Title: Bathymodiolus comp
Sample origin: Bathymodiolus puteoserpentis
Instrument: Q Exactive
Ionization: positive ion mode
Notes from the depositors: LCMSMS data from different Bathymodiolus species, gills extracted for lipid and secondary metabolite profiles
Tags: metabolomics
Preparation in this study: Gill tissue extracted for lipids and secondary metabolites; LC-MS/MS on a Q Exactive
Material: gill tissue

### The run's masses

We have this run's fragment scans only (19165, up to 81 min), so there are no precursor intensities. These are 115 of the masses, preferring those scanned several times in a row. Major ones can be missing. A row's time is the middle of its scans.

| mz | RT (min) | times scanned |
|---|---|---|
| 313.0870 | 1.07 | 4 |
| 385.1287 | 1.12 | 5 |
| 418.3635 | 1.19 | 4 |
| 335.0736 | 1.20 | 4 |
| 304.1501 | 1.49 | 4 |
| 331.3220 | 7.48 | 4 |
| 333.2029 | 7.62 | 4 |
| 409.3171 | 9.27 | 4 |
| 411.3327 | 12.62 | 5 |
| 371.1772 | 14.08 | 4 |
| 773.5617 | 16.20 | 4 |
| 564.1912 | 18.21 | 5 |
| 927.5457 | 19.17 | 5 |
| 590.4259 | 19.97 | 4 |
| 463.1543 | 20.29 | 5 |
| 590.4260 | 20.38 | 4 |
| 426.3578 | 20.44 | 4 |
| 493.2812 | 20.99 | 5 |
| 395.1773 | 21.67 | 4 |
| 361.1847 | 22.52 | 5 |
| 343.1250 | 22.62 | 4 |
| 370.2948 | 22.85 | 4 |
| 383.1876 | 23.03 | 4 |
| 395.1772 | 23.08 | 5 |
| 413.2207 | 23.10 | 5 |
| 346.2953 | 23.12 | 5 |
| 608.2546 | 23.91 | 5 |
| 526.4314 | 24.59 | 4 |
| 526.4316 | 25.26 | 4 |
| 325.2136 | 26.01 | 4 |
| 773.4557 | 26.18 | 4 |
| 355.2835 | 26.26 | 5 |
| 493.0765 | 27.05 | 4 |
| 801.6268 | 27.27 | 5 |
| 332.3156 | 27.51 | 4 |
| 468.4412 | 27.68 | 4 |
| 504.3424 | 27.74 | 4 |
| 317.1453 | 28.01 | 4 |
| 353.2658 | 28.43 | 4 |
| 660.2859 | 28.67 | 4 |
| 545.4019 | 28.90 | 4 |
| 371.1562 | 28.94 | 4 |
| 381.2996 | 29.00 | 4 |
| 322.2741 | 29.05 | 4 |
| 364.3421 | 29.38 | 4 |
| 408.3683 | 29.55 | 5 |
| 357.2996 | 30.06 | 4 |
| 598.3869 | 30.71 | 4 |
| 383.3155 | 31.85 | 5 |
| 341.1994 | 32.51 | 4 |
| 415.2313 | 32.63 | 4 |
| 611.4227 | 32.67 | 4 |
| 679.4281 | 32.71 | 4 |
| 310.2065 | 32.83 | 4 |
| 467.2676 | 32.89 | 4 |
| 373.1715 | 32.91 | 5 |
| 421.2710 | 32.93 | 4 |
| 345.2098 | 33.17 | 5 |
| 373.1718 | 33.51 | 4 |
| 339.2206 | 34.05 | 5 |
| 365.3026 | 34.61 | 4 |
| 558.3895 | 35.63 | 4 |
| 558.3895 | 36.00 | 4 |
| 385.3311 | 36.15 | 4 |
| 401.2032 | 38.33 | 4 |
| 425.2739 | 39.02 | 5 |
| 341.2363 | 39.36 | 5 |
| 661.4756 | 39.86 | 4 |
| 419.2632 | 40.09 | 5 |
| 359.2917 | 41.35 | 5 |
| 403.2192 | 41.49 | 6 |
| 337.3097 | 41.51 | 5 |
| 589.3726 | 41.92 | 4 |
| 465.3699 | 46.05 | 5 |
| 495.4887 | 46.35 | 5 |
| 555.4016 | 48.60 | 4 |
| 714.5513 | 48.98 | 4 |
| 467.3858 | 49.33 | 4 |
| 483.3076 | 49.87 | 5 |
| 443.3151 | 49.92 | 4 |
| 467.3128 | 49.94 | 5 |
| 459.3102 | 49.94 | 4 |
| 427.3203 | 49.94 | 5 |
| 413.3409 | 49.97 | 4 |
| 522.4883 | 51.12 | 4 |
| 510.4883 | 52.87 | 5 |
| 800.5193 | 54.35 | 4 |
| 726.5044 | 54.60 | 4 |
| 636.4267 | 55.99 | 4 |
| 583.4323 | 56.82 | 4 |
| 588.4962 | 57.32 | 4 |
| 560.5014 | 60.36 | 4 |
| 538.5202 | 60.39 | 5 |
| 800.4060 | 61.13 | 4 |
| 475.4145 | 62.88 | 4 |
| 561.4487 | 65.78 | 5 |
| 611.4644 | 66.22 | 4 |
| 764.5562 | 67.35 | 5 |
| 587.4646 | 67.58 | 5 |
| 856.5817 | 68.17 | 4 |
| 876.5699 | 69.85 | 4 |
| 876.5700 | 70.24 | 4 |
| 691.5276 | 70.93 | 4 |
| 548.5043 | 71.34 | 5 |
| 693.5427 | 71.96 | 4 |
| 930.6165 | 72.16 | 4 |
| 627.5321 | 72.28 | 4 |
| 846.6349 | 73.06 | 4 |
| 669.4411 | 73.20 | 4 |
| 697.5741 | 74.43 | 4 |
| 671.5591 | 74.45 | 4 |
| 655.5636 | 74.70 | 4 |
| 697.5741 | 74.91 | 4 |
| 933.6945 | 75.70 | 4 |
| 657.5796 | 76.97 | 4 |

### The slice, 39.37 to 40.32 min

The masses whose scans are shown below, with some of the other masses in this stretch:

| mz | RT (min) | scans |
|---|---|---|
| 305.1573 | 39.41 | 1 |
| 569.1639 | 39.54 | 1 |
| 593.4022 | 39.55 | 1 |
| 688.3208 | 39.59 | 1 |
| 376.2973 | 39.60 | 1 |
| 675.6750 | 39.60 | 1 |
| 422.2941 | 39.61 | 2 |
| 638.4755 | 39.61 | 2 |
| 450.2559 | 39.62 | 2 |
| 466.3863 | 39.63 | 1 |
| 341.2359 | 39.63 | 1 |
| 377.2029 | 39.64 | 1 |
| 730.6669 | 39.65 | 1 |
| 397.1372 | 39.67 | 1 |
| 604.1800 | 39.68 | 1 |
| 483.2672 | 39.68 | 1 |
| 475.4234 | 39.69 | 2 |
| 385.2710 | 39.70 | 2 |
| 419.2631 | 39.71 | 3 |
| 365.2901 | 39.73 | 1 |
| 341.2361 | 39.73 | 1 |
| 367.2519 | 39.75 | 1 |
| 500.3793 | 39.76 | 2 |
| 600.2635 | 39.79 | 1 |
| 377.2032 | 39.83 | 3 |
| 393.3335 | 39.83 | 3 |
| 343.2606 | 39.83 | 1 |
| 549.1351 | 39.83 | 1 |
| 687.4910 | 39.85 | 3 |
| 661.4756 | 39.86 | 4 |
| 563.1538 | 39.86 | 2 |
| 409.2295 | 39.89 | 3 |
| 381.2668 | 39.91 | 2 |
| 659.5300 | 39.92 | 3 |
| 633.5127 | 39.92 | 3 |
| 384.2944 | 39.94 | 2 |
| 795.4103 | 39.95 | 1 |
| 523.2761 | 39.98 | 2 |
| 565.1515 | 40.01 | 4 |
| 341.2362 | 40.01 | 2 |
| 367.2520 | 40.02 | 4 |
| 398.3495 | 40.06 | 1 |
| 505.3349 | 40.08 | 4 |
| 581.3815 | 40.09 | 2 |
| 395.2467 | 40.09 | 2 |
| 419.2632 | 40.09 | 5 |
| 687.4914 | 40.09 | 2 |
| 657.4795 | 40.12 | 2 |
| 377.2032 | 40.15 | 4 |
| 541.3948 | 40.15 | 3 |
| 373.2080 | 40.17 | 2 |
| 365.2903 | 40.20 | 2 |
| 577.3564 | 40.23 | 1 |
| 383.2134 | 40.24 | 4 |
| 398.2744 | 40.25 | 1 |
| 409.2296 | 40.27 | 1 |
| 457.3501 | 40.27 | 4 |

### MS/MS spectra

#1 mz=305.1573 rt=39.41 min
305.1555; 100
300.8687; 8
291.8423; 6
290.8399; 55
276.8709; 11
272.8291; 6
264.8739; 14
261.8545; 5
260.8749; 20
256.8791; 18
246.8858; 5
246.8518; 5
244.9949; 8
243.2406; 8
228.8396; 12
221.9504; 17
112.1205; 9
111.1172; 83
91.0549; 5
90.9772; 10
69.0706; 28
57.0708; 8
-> Fragments with one fitting formula: 111.1172 C8H15+, 91.0549 C7H7+, 69.0706 C5H9+.

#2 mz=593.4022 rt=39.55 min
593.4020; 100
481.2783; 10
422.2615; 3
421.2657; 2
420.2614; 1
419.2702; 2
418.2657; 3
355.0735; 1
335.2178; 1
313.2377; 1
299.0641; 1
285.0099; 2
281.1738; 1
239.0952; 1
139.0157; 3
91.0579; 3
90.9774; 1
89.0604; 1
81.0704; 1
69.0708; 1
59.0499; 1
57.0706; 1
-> Tentative composition C32H58NaO8+. A better scan would help confirm this.

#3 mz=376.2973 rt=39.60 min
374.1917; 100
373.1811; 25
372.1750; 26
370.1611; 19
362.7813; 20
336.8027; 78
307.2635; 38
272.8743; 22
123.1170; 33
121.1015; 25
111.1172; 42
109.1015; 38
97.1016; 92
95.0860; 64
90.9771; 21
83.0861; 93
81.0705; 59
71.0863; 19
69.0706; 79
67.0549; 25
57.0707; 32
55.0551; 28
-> Ion formula C22H43KNO+; adduct and structure open. Likely class: Fatty Acyls. This ion alone may not settle the call.
Assigned peaks:
123.1170: C9H15+
121.1015: C9H13+
111.1172: C8H15+
109.1015: C8H13+
97.1016: C7H13+
95.0860: C7H11+
83.0861: C6H11+
81.0705: C6H9+
71.0863: C5H11+
69.0706: C5H9+
67.0549: C5H7+
57.0707: C4H9+
55.0551: C4H7+

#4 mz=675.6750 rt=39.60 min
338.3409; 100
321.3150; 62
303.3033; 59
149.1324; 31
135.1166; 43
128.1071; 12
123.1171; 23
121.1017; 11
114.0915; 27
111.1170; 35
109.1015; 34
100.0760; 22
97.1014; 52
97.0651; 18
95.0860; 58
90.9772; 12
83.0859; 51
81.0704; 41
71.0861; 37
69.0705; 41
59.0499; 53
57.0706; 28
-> Tentative composition C44H87N2O2+. This ion alone may not settle the call.
Assigned peaks:
149.1324: C11H17+
135.1166: C10H15+
128.1071: C7H14NO+
123.1171: C9H15+
121.1017: C9H13+
114.0915: C6H12NO+
111.1170: C8H15+
109.1015: C8H13+
100.0760: C5H10NO+
97.1014: C7H13+
97.0651: C6H9O+
95.0860: C7H11+
83.0859: C6H11+
81.0704: C6H9+
71.0861: C5H11+
69.0705: C5H9+
59.0499: C3H7O+
57.0706: C4H9+

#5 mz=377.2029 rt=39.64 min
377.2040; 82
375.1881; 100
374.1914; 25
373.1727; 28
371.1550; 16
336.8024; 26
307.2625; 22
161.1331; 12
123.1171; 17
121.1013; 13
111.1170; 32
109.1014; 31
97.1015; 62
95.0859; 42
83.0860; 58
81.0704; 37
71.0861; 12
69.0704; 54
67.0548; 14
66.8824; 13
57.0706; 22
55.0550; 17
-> Ranked ion formulas (unconfirmed): C15H29N4O7+ 0.76; C26H30Cl+ 0.19. The first would be C15H28N4O7 as [M+H]+. Under C15H29N4O7+: fragments: 161.1331 C12H17+, 123.1171 C9H15+, 121.1013 C9H13+, 111.1170 C8H15+, 109.1014 C8H13+, 97.1015 C7H13+, 95.0859 C7H11+, 83.0860 C6H11+, 81.0704 C6H9+, 71.0861 C5H11+, 69.0704 C5H9+, 67.0548 C5H7+, 57.0706 C4H9+, 55.0550 C4H7+.

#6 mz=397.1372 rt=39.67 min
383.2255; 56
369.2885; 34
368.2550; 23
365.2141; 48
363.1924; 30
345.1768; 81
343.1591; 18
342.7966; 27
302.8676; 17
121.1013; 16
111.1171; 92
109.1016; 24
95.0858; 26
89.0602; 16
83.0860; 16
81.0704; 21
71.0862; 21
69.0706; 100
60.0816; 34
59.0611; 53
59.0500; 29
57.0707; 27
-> Fragments with one fitting formula: 121.1013 C9H13+, 111.1171 C8H15+, 109.1016 C8H13+, 95.0858 C7H11+, 89.0602 C4H9O2+, 83.0860 C6H11+, 81.0704 C6H9+, 71.0862 C5H11+, 69.0706 C5H9+. Often a marker: 89.0602 (polyethylene glycol unit); isomers are possible.

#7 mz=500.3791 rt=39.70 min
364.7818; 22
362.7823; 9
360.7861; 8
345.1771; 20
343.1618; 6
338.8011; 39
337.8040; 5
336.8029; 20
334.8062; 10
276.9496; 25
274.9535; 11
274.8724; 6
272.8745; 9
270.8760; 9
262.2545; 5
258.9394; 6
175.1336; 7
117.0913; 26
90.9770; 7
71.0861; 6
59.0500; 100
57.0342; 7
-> Ion formula C24H54NO9+; adduct and structure open. This ion alone may not settle the call.

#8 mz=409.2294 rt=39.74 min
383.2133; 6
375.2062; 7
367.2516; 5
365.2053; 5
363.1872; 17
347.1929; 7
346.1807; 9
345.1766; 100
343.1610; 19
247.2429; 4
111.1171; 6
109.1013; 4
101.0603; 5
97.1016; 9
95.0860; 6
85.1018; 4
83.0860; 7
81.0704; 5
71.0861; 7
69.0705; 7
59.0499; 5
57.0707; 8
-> Fragments with one fitting formula: 111.1171 C8H15+, 101.0603 C5H9O2+, 97.1016 C7H13+, 95.0860 C7H11+, 83.0860 C6H11+, 81.0704 C6H9+, 71.0861 C5H11+, 69.0705 C5H9+.

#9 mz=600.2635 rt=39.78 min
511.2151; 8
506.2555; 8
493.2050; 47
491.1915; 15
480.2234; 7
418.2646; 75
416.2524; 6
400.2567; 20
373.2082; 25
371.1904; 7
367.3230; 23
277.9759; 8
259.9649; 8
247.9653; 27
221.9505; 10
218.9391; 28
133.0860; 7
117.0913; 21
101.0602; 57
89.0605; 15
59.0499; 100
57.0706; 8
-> Fragments with one fitting formula: 133.0860 C6H13O3+, 117.0913 C6H13O2+, 101.0602 C5H9O2+, 89.0605 C4H9O2+, 57.0706 C4H9+. Often a marker: 89.0605 (polyethylene glycol unit); isomers are possible.

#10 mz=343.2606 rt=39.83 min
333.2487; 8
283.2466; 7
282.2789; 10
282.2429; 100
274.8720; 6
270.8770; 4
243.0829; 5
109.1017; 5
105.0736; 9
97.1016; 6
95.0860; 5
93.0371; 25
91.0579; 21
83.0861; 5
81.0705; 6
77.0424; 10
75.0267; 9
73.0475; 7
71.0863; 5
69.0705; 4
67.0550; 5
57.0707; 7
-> Tentative composition C18H35N2O4+.
Assigned peaks:
282.2429: C17H32NO2+ (loss of CH3NO2)
109.1017: C8H13+
97.1016: C7H13+
95.0860: C7H11+
83.0861: C6H11+
81.0705: C6H9+
71.0863: C5H11+
69.0705: C5H9+
67.0550: C5H7+
57.0707: C4H9+

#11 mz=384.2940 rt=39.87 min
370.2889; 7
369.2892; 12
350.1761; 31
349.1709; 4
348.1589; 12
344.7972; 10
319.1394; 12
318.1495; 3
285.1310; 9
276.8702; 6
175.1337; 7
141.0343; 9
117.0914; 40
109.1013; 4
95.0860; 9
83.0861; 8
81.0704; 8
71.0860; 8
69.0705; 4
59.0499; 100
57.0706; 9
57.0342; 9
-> Fragments with one fitting formula: 117.0914 C6H13O2+, 95.0860 C7H11+, 83.0861 C6H11+, 81.0704 C6H9+, 71.0860 C5H11+, 57.0706 C4H9+, 57.0342 C3H5O+.

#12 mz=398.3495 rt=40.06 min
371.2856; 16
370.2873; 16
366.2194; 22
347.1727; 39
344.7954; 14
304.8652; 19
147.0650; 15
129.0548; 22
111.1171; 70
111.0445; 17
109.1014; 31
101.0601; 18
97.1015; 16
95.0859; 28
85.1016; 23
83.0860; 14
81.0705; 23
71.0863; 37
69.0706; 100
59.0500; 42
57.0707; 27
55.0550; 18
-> Tentative composition C28H45O+. What was isolated is the M+1 isotope of that ion.

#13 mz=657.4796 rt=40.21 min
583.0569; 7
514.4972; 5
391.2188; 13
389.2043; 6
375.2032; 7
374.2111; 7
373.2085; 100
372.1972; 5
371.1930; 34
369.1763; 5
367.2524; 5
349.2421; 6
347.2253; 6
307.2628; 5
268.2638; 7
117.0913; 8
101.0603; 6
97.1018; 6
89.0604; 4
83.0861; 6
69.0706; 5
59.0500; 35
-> Likely PPG (11), CC(O)COC(C)COC(C)COC(C)COC(C)COC(C)COC(C)COC(C)COC(C)COC(C)COC(C)CO (C33H68O12, [M+H]+). A better scan would help confirm this.
Assigned peaks:
373.2085: C15H33O10+
371.1930: C15H31O10+
117.0913: C6H13O2+
101.0603: C5H9O2+
97.1018: C7H13+
89.0604: C4H9O2+ from *COC(C)CO
83.0861: C6H11+
69.0706: C5H9+
59.0500: C3H7O+
Ranked candidates for C33H68O12 [M+H]+:
0.78 PPG (11), CC(O)COC(C)COC(C)COC(C)COC(C)COC(C)COC(C)COC(C)COC(C)COC(C)COC(C)CO
0.22 not listed

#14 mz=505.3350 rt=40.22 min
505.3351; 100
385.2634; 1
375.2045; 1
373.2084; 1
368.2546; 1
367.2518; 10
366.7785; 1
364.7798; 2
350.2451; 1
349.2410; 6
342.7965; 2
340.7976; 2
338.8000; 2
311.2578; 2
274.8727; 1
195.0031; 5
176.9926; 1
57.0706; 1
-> Ion formula C24H50NaO9+; adduct and structure open. This ion alone may not settle the call.

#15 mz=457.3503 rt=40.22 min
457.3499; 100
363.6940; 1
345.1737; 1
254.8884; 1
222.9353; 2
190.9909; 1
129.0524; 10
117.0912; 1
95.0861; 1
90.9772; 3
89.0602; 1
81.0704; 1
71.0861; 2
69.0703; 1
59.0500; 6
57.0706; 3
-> Fragments with one fitting formula: 117.0912 C6H13O2+, 95.0861 C7H11+, 89.0602 C4H9O2+, 81.0704 C6H9+, 71.0861 C5H11+, 69.0703 C5H9+.

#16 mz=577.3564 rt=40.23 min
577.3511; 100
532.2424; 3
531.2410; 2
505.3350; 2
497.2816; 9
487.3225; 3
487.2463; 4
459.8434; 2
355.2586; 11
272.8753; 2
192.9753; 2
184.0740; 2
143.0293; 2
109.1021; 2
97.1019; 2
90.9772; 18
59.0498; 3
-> Fragments with one fitting formula: 97.1019 C7H13+, 59.0498 C3H7O+.

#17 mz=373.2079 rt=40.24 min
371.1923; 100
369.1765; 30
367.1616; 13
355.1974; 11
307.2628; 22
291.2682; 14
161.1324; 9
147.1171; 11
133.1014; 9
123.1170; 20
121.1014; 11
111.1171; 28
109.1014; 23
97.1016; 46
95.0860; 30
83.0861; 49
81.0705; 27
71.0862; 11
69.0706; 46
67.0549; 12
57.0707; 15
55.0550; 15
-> Ranked ion formulas (unconfirmed): C25H26FN2+ 0.77; C15H33O10+ 0.23. The first would be C25H25FN2 as [M+H]+. Under C25H26FN2+: assigned ions: 161.1324 C12H17+, 147.1171 C11H15+, 133.1014 C10H13+, 123.1170 C9H15+, 121.1014 C9H13+, 111.1171 C8H15+, 109.1014 C8H13+, 97.1016 C7H13+, 95.0860 C7H11+, 83.0861 C6H11+, 81.0705 C6H9+, 71.0862 C5H11+, 69.0706 C5H9+, 67.0549 C5H7+, 57.0707 C4H9+, 55.0550 C4H7+.

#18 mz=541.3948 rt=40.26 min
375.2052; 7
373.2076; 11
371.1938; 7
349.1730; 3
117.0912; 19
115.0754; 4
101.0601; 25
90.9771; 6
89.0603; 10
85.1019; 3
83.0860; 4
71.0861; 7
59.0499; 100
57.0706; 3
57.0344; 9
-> Tentatively PPG (9), CC(O)COC(C)COC(C)COC(C)COC(C)COC(C)COC(C)COC(C)COC(C)CO (C27H56O10, [M+H]+).
Assigned peaks:
373.2076: C15H33O10+ (loss of C12H24)
117.0912: C6H13O2+
101.0601: C5H9O2+
89.0603: C4H9O2+
71.0861: C5H11+
59.0499: C3H7O+
57.0344: C3H5O+
Ranked candidates for C27H56O10 [M+H]+:
0.61 PPG (9), CC(O)COC(C)COC(C)COC(C)COC(C)COC(C)COC(C)COC(C)COC(C)CO
0.39 not listed

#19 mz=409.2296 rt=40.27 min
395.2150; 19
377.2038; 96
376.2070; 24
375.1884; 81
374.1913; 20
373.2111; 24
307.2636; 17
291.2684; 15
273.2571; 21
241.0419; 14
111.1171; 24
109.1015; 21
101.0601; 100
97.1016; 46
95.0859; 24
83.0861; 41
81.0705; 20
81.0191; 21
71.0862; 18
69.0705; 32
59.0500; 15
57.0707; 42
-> Neutral losses: CH4O to 377.2038. Fragments with one fitting formula: 111.1171 C8H15+, 109.1015 C8H13+, 101.0601 C5H9O2+, 97.1016 C7H13+, 95.0859 C7H11+, 83.0861 C6H11+, 81.0705 C6H9+, 71.0862 C5H11+, 69.0705 C5H9+.

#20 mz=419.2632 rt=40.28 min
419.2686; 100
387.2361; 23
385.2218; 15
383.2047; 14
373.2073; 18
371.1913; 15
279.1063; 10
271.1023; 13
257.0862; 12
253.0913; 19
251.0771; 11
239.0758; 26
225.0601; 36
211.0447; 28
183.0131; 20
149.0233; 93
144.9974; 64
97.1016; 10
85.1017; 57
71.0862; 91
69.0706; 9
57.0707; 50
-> Fragments with one fitting formula: 149.0233 C8H5O3+, 97.1016 C7H13+, 85.1017 C6H13+, 71.0862 C5H11+, 69.0706 C5H9+. Often a marker: 149.0233 (phthalate); isomers are possible.

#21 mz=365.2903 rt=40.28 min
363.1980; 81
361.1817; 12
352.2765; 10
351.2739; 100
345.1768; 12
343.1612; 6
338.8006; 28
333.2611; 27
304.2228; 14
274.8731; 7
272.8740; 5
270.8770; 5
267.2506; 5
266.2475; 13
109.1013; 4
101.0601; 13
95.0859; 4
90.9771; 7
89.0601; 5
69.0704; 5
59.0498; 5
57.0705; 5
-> Fragments with one fitting formula: 101.0601 C5H9O2+, 69.0704 C5H9+, 57.0705 C4H9+.

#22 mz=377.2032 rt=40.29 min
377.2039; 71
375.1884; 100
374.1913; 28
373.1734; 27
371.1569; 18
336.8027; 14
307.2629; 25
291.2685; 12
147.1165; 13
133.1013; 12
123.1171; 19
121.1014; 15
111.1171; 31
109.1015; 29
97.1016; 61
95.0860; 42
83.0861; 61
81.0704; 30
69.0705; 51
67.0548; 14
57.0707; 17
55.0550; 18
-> Ranked ion formulas (unconfirmed): C15H29N4O7+ 0.74. The first would be C15H28N4O7 as [M+H]+. Under C15H29N4O7+: assigned product ions: 147.1165 C11H15+, 133.1013 C10H13+, 123.1171 C9H15+, 121.1014 C9H13+, 111.1171 C8H15+, 109.1015 C8H13+, 97.1016 C7H13+, 95.0860 C7H11+, 83.0861 C6H11+, 81.0704 C6H9+, 69.0705 C5H9+, 67.0548 C5H7+, 57.0707 C4H9+, 55.0550 C4H7+.

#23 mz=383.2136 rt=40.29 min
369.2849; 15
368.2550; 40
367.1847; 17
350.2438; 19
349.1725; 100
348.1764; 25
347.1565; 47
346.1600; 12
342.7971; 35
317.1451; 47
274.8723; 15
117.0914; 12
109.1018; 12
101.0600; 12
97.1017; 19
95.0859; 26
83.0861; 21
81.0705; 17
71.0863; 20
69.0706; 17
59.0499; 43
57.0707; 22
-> Fragments with one fitting formula: 117.0914 C6H13O2+, 109.1018 C8H13+, 101.0600 C5H9O2+, 97.1017 C7H13+, 95.0859 C7H11+, 83.0861 C6H11+, 81.0705 C6H9+, 71.0863 C5H11+, 69.0706 C5H9+.

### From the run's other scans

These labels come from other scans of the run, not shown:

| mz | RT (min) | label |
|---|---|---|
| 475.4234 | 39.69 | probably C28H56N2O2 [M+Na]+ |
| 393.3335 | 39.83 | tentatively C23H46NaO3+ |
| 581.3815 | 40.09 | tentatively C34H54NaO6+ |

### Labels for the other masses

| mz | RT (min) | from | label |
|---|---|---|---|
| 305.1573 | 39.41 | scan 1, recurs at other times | unknown (perhaps background, or a peak's tail) |
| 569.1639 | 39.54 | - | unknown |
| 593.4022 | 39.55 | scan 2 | tentatively C32H58NaO8+ |
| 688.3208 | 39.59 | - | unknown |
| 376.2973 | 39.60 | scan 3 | probably C22H43KNO+ |
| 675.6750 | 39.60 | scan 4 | tentatively C44H87N2O2+ |
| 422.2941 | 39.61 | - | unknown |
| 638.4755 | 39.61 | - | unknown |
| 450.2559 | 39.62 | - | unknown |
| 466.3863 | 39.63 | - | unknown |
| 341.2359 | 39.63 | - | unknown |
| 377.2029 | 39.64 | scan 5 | unknown |
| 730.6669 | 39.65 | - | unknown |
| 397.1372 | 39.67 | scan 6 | unknown |
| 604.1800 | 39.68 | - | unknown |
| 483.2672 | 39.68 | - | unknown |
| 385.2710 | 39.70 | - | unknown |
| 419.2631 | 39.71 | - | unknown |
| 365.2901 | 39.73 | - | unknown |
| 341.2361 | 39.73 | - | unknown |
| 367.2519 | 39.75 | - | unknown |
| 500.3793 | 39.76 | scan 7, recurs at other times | probably C24H54NO9+ (perhaps background, or a peak's tail) |
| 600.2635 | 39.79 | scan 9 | unknown |
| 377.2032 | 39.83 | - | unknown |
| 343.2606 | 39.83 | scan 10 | tentatively C18H35N2O4+ |
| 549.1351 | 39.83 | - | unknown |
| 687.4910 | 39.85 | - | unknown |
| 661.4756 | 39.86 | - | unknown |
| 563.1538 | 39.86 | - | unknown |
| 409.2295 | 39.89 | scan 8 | unknown |
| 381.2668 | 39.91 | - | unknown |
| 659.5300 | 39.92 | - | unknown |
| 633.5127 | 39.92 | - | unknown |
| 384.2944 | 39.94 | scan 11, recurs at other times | unknown (perhaps background, or a peak's tail) |
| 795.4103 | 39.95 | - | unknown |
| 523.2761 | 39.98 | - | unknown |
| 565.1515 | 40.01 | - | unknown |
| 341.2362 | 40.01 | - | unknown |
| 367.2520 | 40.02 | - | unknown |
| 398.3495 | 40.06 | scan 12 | perhaps an isotope peak of C28H45O+ |
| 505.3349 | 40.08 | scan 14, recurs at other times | probably C24H50NaO9+ (perhaps background, or a peak's tail) |
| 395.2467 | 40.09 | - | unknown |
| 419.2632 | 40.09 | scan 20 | unknown |
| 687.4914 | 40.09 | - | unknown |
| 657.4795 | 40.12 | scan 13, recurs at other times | likely PPG (11), C33H68O12 [M+H]+, usually a lab contaminant (perhaps background, or a peak's tail) |
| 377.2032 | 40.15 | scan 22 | unknown |
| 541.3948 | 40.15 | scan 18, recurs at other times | tentatively PPG (9), C27H56O10 [M+H]+, usually a lab contaminant (perhaps background, or a peak's tail) |
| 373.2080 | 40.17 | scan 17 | unknown |
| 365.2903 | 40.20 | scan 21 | unknown |
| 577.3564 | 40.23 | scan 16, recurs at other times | unknown (perhaps background, or a peak's tail) |
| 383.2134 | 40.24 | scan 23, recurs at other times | unknown (perhaps background, or a peak's tail) |
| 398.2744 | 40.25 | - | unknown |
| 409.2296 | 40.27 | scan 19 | unknown |
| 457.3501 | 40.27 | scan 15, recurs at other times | unknown (perhaps background, or a peak's tail) |